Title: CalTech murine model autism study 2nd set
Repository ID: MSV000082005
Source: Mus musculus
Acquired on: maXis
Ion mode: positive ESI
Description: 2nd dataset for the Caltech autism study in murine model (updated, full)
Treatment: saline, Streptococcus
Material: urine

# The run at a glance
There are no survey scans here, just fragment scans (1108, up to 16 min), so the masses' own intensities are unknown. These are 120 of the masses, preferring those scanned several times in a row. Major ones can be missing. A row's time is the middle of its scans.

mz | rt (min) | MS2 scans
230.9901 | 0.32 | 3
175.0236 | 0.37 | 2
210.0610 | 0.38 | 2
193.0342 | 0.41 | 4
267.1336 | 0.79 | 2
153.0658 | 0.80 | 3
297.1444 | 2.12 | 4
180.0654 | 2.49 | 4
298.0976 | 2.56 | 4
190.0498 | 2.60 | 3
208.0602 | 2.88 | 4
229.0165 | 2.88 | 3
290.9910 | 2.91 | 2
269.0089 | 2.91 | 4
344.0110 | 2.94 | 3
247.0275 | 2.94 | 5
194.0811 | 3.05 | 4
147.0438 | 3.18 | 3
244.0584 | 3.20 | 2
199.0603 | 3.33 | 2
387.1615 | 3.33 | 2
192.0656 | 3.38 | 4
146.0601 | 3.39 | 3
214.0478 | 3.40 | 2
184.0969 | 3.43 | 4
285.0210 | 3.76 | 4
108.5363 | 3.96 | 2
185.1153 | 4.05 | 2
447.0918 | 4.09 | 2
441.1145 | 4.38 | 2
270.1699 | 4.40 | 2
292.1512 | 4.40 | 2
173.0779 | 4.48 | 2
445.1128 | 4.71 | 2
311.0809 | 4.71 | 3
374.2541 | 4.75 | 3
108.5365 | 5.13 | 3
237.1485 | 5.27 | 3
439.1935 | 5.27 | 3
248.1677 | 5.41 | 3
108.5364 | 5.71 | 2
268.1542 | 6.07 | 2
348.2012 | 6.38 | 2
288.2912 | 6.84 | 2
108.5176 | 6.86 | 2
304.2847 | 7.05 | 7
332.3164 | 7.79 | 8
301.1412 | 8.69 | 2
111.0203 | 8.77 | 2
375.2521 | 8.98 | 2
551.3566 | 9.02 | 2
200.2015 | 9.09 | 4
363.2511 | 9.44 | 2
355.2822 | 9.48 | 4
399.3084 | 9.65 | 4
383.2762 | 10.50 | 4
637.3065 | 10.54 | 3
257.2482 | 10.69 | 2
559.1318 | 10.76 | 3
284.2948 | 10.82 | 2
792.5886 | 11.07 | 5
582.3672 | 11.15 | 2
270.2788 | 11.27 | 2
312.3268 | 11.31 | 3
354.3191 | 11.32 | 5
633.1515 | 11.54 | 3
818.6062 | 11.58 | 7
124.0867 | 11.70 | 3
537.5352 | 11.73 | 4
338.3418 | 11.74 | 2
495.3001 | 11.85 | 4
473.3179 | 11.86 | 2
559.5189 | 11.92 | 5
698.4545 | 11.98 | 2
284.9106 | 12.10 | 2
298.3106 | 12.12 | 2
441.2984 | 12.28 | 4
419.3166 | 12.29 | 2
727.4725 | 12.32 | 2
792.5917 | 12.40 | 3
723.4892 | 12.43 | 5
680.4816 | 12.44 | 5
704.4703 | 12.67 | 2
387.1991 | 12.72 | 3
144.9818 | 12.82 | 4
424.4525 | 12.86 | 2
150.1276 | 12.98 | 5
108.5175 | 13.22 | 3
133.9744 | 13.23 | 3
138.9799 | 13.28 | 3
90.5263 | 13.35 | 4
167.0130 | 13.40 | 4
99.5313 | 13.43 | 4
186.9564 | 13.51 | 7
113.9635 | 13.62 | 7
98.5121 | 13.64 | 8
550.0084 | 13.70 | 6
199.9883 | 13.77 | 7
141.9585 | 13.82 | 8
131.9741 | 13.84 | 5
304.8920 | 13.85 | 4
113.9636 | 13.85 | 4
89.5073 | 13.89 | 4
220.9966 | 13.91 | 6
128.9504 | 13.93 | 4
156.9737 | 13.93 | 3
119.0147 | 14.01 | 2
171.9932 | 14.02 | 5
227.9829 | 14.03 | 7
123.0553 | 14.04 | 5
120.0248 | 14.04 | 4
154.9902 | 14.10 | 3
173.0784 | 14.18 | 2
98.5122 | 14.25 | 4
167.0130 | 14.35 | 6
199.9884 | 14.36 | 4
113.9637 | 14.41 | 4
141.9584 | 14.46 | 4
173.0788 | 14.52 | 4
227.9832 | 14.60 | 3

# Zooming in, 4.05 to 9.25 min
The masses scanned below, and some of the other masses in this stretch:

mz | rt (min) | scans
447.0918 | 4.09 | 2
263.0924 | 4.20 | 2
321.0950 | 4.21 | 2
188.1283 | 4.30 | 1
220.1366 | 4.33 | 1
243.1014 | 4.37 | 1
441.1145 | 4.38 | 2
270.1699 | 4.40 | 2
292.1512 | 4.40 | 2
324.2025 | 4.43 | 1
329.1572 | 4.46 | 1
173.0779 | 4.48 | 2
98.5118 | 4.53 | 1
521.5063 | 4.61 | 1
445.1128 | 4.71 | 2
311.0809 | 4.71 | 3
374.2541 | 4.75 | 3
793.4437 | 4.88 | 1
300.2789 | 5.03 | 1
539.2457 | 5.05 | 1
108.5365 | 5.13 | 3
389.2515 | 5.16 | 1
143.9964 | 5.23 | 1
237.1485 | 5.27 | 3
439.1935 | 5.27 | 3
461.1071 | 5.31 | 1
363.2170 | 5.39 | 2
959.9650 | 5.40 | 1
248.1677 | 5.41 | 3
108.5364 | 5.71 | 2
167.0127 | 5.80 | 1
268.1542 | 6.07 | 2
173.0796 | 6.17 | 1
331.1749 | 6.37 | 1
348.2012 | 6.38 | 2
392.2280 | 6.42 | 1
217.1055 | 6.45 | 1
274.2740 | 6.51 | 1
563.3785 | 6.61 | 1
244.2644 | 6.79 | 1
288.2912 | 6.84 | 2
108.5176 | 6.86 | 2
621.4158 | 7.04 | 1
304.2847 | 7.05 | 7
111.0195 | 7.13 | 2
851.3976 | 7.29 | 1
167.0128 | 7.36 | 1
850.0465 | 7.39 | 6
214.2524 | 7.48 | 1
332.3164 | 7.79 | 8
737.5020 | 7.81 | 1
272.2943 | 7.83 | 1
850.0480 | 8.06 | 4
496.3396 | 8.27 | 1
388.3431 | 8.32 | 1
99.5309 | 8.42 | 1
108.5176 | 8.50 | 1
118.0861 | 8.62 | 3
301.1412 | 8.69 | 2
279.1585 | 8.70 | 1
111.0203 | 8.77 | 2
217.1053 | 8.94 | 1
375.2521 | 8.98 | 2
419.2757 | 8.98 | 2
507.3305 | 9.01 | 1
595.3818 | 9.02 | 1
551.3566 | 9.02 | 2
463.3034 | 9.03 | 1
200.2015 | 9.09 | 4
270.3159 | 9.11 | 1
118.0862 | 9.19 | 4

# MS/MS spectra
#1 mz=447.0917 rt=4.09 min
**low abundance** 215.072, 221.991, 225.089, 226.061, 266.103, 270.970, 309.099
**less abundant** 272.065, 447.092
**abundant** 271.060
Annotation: Best ion formula, uncertain: C21H19O11+. A better scan would help confirm this.
Assigned peaks:
  m/z 271.060 C15H11O5+
  m/z 447.092 precursor

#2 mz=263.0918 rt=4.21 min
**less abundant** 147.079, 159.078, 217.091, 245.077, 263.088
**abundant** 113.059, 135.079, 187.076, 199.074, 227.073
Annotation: Best ion formula, uncertain: C14H15O5+. A better scan would help confirm this.

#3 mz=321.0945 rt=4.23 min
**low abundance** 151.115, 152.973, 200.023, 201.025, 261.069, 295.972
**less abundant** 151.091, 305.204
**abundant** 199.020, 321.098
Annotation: Best ion formula, uncertain: C14H18NaO7+. A better scan would help confirm this.

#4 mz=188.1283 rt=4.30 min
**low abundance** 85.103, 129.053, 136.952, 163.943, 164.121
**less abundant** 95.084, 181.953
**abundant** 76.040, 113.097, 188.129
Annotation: Best ion formula, uncertain: C9H18NO3+. This spectrum alone may not be enough to confirm it.
Assigned peaks:
  m/z 76.040 C2H6NO2+
  m/z 85.103 C6H13+
  m/z 113.097 C7H13O+ (loss of C2H5NO2)
  m/z 188.129 precursor

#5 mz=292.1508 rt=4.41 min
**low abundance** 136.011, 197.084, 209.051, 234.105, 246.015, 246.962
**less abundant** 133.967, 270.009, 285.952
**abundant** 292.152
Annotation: The ion is C14H23NNaO4+. This ion alone may not settle the call.

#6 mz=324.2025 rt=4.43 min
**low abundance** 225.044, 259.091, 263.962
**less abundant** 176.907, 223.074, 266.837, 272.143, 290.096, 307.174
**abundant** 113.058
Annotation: Neutral losses: NH3 to 307.174. No formula scored well. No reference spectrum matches.

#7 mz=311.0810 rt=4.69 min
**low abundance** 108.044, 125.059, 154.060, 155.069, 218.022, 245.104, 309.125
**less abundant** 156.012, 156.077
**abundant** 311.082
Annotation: [M+H]+ of C12H14N4O4S. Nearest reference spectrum Sulfadimethoxine, COc1cc(NS(=O)(=O)c2ccc(N)cc2)nc(OC)n1; the fit is partial, so an isomer is as likely. The spectrum does not separate it from Sulfadoxine (COc1ncnc(NS(=O)(=O)c2ccc(N)cc2)c1OC). Belongs to Benzenoids > Benzene and substituted derivatives.
Assigned peaks:
  m/z 108.044 C6H6NO+
  m/z 154.060 C6H8N3O2+
  m/z 156.012 C6H6NO2S+
  m/z 156.077 C6H10N3O2+
  m/z 218.022 C6H8N3O4S+ (loss of C6H7N)
  m/z 245.104 C12H13N4O2+ (loss of H2O2S)
  m/z 311.082 precursor

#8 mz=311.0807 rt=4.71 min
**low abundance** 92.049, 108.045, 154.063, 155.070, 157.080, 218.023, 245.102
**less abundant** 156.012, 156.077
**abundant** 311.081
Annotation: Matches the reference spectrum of Sulfadimethoxine. Formula C12H14N4O4S, ion [M+H]+, structure COc1cc(NS(=O)(=O)c2ccc(N)cc2)nc(OC)n1. Ambiguous: Sulfadoxine (COc1ncnc(NS(=O)(=O)c2ccc(N)cc2)c1OC) fits too. Compound class: Benzene and substituted derivatives.
Assigned peaks:
  m/z 92.049 C6H6N+
  m/z 108.045 C6H6NO+
  m/z 154.063 C8H10O3+•
  m/z 156.012 C6H6NO2S+
  m/z 156.077 C6H10N3O2+
  m/z 218.023 C6H8N3O4S+ (loss of C6H7N)
  m/z 311.081 precursor

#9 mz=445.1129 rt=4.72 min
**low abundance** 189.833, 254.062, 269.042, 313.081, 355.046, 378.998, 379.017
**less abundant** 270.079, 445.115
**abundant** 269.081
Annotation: [M+H]+ of C22H20O10; a weak lead is Formononetin 7-O-glucuronide, COc1ccc(-c2coc3cc(OC4OC(C(=O)O)C(O)C(O)C4O)ccc3c2=O)cc1 or something close to it. Class: Isoflavonoids. A better scan would help confirm this.
Assigned peaks:
  m/z 269.081 C16H13O4+
  m/z 355.046 C18H11O8+ (loss of C4H10O2)
  m/z 445.115 precursor

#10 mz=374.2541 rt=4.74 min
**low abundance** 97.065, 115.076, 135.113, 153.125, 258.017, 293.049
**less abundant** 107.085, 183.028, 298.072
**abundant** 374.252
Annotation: No formula scored well. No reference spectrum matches.

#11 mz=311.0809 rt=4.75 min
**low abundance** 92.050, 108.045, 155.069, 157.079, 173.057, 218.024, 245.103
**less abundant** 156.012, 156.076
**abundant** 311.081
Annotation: C12H14N4O4S, seen as [M+H]+. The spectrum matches Sulfadimethoxine, COc1cc(NS(=O)(=O)c2ccc(N)cc2)nc(OC)n1 (MSI level 2). The isomer Sulfadoxine (COc1ncnc(NS(=O)(=O)c2ccc(N)cc2)c1OC) fits about as well.
Assigned peaks:
  m/z 92.050 C6H6N+
  m/z 108.045 C6H6NO+
  m/z 156.012 C6H6NO2S+
  m/z 156.076 C6H10N3O2+
  m/z 173.057 C6H9N2O4+
  m/z 218.024 C6H8N3O4S+ (loss of C6H7N)
  m/z 245.103 C12H13N4O2+ (loss of H2O2S)
  m/z 311.081 precursor

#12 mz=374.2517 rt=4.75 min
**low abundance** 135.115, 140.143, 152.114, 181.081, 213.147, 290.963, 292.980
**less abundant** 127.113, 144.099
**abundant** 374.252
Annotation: No formula scored well. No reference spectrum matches.

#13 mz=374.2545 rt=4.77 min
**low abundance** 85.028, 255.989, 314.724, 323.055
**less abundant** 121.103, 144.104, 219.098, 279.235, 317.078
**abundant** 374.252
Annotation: Fragments are those of a acylcarnitine. Mass fits CAR 12:1;O2, C19H35NO6, as [M+H]+. Only the carbons, unsaturation and extra oxygens of the chain are known.
Assigned peaks:
  m/z 85.028 C4H5O2+
  m/z 374.252 precursor

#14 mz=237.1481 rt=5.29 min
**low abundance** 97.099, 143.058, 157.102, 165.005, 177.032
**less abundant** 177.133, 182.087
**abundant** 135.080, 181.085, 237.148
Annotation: The ion is C14H21O3+.
Assigned peaks:
  m/z 135.080 C9H11O+
  m/z 157.102 C12H13+
  m/z 181.085 C10H13O3+ (loss of C4H8)
  m/z 237.148 precursor

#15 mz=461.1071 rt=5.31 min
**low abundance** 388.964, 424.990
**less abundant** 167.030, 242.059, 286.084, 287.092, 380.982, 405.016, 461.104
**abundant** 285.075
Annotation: Ion C22H21O11+, likely [M+H]+ of C22H20O11; structure open.
Assigned peaks:
  m/z 242.059 C14H10O4+•
  m/z 285.075 C16H13O5+
  m/z 286.084 C16H14O5+•
  m/z 287.092 C16H15O5+
  m/z 461.104 precursor

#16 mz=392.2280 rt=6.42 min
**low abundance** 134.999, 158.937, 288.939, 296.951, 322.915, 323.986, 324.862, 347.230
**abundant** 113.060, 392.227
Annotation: Ranked ion formulas (unconfirmed): C18H34NO8+, score 0.19. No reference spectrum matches.

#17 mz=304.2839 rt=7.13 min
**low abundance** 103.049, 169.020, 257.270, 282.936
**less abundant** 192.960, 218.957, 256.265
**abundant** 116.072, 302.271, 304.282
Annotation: Ranked ion formulas (unconfirmed): C17H38NO3+, score 0.35. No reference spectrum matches.

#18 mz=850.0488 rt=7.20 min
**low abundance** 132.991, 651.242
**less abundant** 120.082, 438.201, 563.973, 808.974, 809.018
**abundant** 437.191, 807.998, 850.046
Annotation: Neutral losses: C3H6 to 807.998. No formula scored well. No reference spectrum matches.

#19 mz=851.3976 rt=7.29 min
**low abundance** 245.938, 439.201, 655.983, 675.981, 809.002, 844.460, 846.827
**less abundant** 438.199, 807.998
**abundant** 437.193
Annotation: Best ion formula, uncertain: C48H60NaO12+.

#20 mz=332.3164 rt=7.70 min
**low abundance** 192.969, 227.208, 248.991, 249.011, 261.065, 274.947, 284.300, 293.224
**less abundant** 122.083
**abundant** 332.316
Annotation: Best ion formula, uncertain: C19H42NO3+.

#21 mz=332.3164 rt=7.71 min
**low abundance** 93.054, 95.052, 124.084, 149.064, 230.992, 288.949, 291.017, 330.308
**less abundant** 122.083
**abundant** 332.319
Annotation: Best ion formula, uncertain: C19H42NO3+. A better scan would help confirm this.

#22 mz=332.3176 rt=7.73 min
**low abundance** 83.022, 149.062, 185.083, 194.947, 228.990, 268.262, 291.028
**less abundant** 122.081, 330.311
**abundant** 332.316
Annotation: Best ion formula, uncertain: C19H42NO3+. A better scan would help confirm this.

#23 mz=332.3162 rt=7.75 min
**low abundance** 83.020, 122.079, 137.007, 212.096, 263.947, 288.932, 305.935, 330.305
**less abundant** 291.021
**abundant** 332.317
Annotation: Best ion formula, uncertain: C19H42NO3+. A better scan would help confirm this.

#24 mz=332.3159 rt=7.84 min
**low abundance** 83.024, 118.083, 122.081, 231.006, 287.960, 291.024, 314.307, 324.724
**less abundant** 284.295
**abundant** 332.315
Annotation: Best ion formula, uncertain: C19H42NO3+.
Assigned peaks:
  m/z 122.081 C4H12NO3+
  m/z 284.295 C18H38NO+ (loss of CH4O2)
  m/z 314.307 C19H40NO2+ (loss of H2O)
  m/z 332.315 precursor

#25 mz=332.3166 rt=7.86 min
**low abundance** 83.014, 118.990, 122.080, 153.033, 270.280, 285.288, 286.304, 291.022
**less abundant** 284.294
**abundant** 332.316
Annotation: Best ion formula, uncertain: C19H42NO3+.
Assigned peaks:
  m/z 270.280 C17H36NO+ (loss of C2H6O2)
  m/z 284.294 C18H38NO+ (loss of CH4O2)
  m/z 332.316 precursor

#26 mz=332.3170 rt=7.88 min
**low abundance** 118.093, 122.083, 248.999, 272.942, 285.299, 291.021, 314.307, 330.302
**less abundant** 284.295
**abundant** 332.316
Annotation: Best ion formula, uncertain: C19H42NO3+.

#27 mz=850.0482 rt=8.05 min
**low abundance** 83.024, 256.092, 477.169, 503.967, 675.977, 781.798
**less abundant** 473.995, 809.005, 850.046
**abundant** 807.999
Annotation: Neutral losses: C3H6 to 807.999. No formula scored well. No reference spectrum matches.

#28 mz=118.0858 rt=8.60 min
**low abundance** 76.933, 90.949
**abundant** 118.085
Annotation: Best ion formula, uncertain: C5H12NO2+. A better scan would help confirm this.

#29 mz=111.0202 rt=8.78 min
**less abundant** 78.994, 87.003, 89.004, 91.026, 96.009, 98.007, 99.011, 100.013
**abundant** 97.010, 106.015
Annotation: Neutral losses: CH4O to 78.994. No formula scored well. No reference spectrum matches.

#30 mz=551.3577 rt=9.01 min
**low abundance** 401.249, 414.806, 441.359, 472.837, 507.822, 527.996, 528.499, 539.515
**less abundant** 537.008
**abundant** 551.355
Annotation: Best ion formula, uncertain: C29H52NaO8+. This ion alone may not settle the call.

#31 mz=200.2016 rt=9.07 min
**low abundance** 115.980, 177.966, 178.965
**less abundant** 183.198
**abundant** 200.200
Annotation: Ion C12H26NO+, likely [M+H]+ of C12H25NO; structure open.

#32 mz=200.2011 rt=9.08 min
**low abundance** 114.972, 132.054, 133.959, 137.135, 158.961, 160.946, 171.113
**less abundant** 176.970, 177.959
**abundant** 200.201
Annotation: Best ion formula, uncertain: C12H26NO+.

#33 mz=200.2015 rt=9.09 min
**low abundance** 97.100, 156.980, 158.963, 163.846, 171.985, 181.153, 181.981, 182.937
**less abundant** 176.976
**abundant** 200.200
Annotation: Best ion formula, uncertain: C12H26NO+. A better scan would help confirm this.

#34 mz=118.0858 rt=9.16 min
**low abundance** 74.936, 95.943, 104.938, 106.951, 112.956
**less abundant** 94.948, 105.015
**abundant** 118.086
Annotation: The ion is C5H12NO2+. A better scan would help confirm this.

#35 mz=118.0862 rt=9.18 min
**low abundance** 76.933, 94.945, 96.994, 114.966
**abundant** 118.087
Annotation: The ion is C5H12NO2+.

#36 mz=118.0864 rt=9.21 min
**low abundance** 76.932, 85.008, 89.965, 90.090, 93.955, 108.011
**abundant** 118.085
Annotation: Best ion formula, uncertain: C5H12NO2+.

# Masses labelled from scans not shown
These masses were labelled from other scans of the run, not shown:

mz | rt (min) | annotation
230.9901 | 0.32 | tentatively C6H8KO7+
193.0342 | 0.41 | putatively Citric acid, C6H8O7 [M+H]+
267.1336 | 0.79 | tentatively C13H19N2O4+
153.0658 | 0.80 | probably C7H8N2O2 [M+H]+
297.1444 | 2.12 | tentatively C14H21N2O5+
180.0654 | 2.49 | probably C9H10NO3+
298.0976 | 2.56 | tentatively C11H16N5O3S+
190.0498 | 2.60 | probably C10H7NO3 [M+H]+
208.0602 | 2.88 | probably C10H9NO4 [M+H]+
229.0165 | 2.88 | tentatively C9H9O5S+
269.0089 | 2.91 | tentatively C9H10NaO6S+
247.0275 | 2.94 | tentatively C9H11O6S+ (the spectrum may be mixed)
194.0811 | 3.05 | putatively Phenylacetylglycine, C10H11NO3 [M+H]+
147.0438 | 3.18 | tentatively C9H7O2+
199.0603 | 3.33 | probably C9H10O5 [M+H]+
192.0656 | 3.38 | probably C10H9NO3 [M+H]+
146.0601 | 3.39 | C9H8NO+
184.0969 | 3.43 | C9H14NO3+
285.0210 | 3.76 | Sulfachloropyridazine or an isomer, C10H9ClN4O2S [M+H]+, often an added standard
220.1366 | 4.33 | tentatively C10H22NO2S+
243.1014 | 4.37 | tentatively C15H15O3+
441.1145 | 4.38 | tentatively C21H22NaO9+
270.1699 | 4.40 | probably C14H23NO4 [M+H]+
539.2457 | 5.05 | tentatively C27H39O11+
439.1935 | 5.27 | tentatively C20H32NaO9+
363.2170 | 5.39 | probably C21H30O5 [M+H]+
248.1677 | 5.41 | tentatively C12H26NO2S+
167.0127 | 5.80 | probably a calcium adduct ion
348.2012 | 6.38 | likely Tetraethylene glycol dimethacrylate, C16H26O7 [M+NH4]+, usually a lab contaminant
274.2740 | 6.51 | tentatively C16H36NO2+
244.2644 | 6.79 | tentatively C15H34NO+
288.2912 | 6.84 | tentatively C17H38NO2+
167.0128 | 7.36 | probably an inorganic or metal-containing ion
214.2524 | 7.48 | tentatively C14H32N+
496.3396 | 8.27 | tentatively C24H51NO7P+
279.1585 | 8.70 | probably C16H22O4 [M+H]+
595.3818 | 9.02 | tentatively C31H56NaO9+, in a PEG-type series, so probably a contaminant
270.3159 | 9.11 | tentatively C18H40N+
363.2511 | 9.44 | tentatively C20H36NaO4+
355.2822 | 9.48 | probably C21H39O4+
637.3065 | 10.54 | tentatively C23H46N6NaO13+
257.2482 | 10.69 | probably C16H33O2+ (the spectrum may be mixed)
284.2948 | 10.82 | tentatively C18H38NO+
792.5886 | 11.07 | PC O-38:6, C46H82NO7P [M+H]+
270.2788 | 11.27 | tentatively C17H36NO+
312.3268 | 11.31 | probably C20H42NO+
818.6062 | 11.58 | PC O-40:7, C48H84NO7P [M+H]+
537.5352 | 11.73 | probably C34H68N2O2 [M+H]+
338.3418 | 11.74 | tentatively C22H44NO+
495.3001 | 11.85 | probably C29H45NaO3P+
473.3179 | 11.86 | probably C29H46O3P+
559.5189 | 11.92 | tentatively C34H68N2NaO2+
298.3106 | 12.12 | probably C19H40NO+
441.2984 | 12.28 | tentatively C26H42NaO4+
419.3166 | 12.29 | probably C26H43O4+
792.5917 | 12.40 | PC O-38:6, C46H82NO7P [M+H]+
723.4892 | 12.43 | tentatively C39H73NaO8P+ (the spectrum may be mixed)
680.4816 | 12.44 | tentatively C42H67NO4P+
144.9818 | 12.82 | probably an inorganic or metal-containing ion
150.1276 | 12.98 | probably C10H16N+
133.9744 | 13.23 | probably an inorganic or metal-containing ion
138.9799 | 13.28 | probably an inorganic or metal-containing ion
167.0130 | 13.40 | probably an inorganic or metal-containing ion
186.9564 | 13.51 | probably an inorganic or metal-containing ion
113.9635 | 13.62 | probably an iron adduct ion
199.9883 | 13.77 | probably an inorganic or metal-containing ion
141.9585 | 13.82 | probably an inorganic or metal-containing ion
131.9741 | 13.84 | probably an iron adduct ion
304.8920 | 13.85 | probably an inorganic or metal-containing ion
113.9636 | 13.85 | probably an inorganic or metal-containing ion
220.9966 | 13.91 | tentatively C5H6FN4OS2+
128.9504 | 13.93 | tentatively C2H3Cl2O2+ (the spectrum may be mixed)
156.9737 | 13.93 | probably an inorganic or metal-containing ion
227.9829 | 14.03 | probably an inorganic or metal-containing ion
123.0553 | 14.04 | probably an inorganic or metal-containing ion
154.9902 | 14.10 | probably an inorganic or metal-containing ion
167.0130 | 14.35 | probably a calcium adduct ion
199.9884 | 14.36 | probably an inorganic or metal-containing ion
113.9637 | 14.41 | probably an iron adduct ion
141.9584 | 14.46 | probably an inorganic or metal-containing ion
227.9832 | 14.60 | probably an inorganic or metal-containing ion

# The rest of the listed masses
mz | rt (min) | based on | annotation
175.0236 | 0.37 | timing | probably [M+H-H2O]+ of the molecule that gives 193.0342 (putatively Citric acid)
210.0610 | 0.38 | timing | probably [M+NH4]+ of the molecule that gives 193.0342 (putatively Citric acid)
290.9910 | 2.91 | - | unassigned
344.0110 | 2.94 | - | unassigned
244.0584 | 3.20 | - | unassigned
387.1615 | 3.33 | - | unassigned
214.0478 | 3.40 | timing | probably [M+Na]+ of the molecule that gives 192.0656 (C10H9NO3)
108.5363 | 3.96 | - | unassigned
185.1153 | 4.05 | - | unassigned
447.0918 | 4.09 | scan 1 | tentatively C21H19O11+
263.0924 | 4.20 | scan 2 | tentatively C14H15O5+
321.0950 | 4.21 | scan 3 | tentatively C14H18NaO7+
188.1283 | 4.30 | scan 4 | tentatively C9H18NO3+
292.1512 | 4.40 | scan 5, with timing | probably [M+Na]+ of the molecule that gives 270.1699 (C14H23NO4)
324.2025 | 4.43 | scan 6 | unassigned
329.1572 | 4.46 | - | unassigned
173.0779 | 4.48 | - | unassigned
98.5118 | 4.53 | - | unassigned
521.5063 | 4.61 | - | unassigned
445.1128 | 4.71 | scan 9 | tentatively Formononetin 7-O-glucuronide or an isomer, C22H20O10 [M+H]+
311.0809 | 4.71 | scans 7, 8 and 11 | putatively Sulfadimethoxine or an isomer, C12H14N4O4S [M+H]+, often an added standard
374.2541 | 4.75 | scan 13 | CAR 12:1;O2, C19H35NO6 [M+H]+
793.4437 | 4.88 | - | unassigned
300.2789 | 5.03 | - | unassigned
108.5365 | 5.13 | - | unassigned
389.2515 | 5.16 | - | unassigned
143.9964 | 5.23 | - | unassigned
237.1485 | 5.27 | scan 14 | C14H21O3+
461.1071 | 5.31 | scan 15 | probably C22H20O11 [M+H]+
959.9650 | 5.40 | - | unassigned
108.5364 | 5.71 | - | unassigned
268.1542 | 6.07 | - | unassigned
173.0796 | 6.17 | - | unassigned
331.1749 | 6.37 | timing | probably [M+H]+ of the molecule that gives 348.2012 (likely Tetraethylene glycol dimethacrylate), usually a lab contaminant
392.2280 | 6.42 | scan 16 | unassigned
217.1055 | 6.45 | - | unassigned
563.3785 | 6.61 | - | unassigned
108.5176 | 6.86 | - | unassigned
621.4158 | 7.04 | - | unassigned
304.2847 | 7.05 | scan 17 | unassigned
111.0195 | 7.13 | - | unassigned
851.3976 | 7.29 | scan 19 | tentatively C48H60NaO12+
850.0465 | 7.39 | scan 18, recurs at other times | unassigned (perhaps background, or a peak's tail)
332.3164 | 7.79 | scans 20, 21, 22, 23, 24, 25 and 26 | tentatively C19H42NO3+
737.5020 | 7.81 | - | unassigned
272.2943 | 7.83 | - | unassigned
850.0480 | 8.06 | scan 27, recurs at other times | unassigned (perhaps background, or a peak's tail)
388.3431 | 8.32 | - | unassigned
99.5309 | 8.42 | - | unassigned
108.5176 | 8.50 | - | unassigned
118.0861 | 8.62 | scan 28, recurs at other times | tentatively C5H12NO2+ (perhaps background, or a peak's tail)
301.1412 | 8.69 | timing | probably [M+Na]+ of the molecule that gives 279.1585 (C16H22O4)
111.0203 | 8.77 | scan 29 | unassigned
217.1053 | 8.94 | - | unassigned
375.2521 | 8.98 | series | probably an ethoxylated polymer, in a series with steps of C2H4O
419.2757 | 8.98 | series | probably an ethoxylated polymer, in a series with steps of C2H4O
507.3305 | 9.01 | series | probably an ethoxylated polymer, in a series with steps of C2H4O
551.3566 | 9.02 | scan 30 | tentatively C29H52NaO8+, in a PEG-type series, so probably a contaminant
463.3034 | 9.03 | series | probably an ethoxylated polymer, in a series with steps of C2H4O
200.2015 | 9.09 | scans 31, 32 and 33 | probably C12H25NO [M+H]+
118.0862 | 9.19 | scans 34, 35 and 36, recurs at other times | probably C5H12NO2+ (perhaps background, or a peak's tail)
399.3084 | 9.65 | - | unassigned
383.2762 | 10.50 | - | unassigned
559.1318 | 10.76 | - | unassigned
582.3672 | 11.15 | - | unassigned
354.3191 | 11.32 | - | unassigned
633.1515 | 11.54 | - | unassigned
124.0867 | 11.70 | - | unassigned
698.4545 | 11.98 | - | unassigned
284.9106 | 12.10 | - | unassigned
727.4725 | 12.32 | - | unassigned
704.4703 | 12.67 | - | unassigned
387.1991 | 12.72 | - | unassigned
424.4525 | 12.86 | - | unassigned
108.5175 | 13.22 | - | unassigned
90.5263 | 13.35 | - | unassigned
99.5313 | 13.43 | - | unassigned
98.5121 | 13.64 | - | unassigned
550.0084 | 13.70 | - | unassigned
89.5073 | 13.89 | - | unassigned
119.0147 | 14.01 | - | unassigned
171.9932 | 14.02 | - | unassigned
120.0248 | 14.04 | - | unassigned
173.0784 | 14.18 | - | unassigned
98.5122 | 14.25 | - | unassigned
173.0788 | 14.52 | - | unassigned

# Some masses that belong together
- At 0.41 min, 3 masses probably come from one molecule, putatively Citric acid (C6H8O7): 193.0342 [M+H]+, 210.0610 [M+NH4]+ and 175.0236 [M+H-H2O]+.
- At 3.38 min, 2 masses probably come from one molecule, C10H9NO3: 192.0656 [M+H]+ and 214.0478 [M+Na]+.
- At 4.40 min, 2 masses probably come from one molecule, C14H23NO4: 270.1699 [M+H]+ and 292.1512 [M+Na]+.
- At 6.38 min, 2 masses probably come from one molecule, likely Tetraethylene glycol dimethacrylate (C16H26O7), usually a lab contaminant: 348.2012 [M+NH4]+ and 331.1749 [M+H]+.
- At 8.70 min, 2 masses probably come from one molecule, C16H22O4: 279.1585 [M+H]+ and 301.1412 [M+Na]+.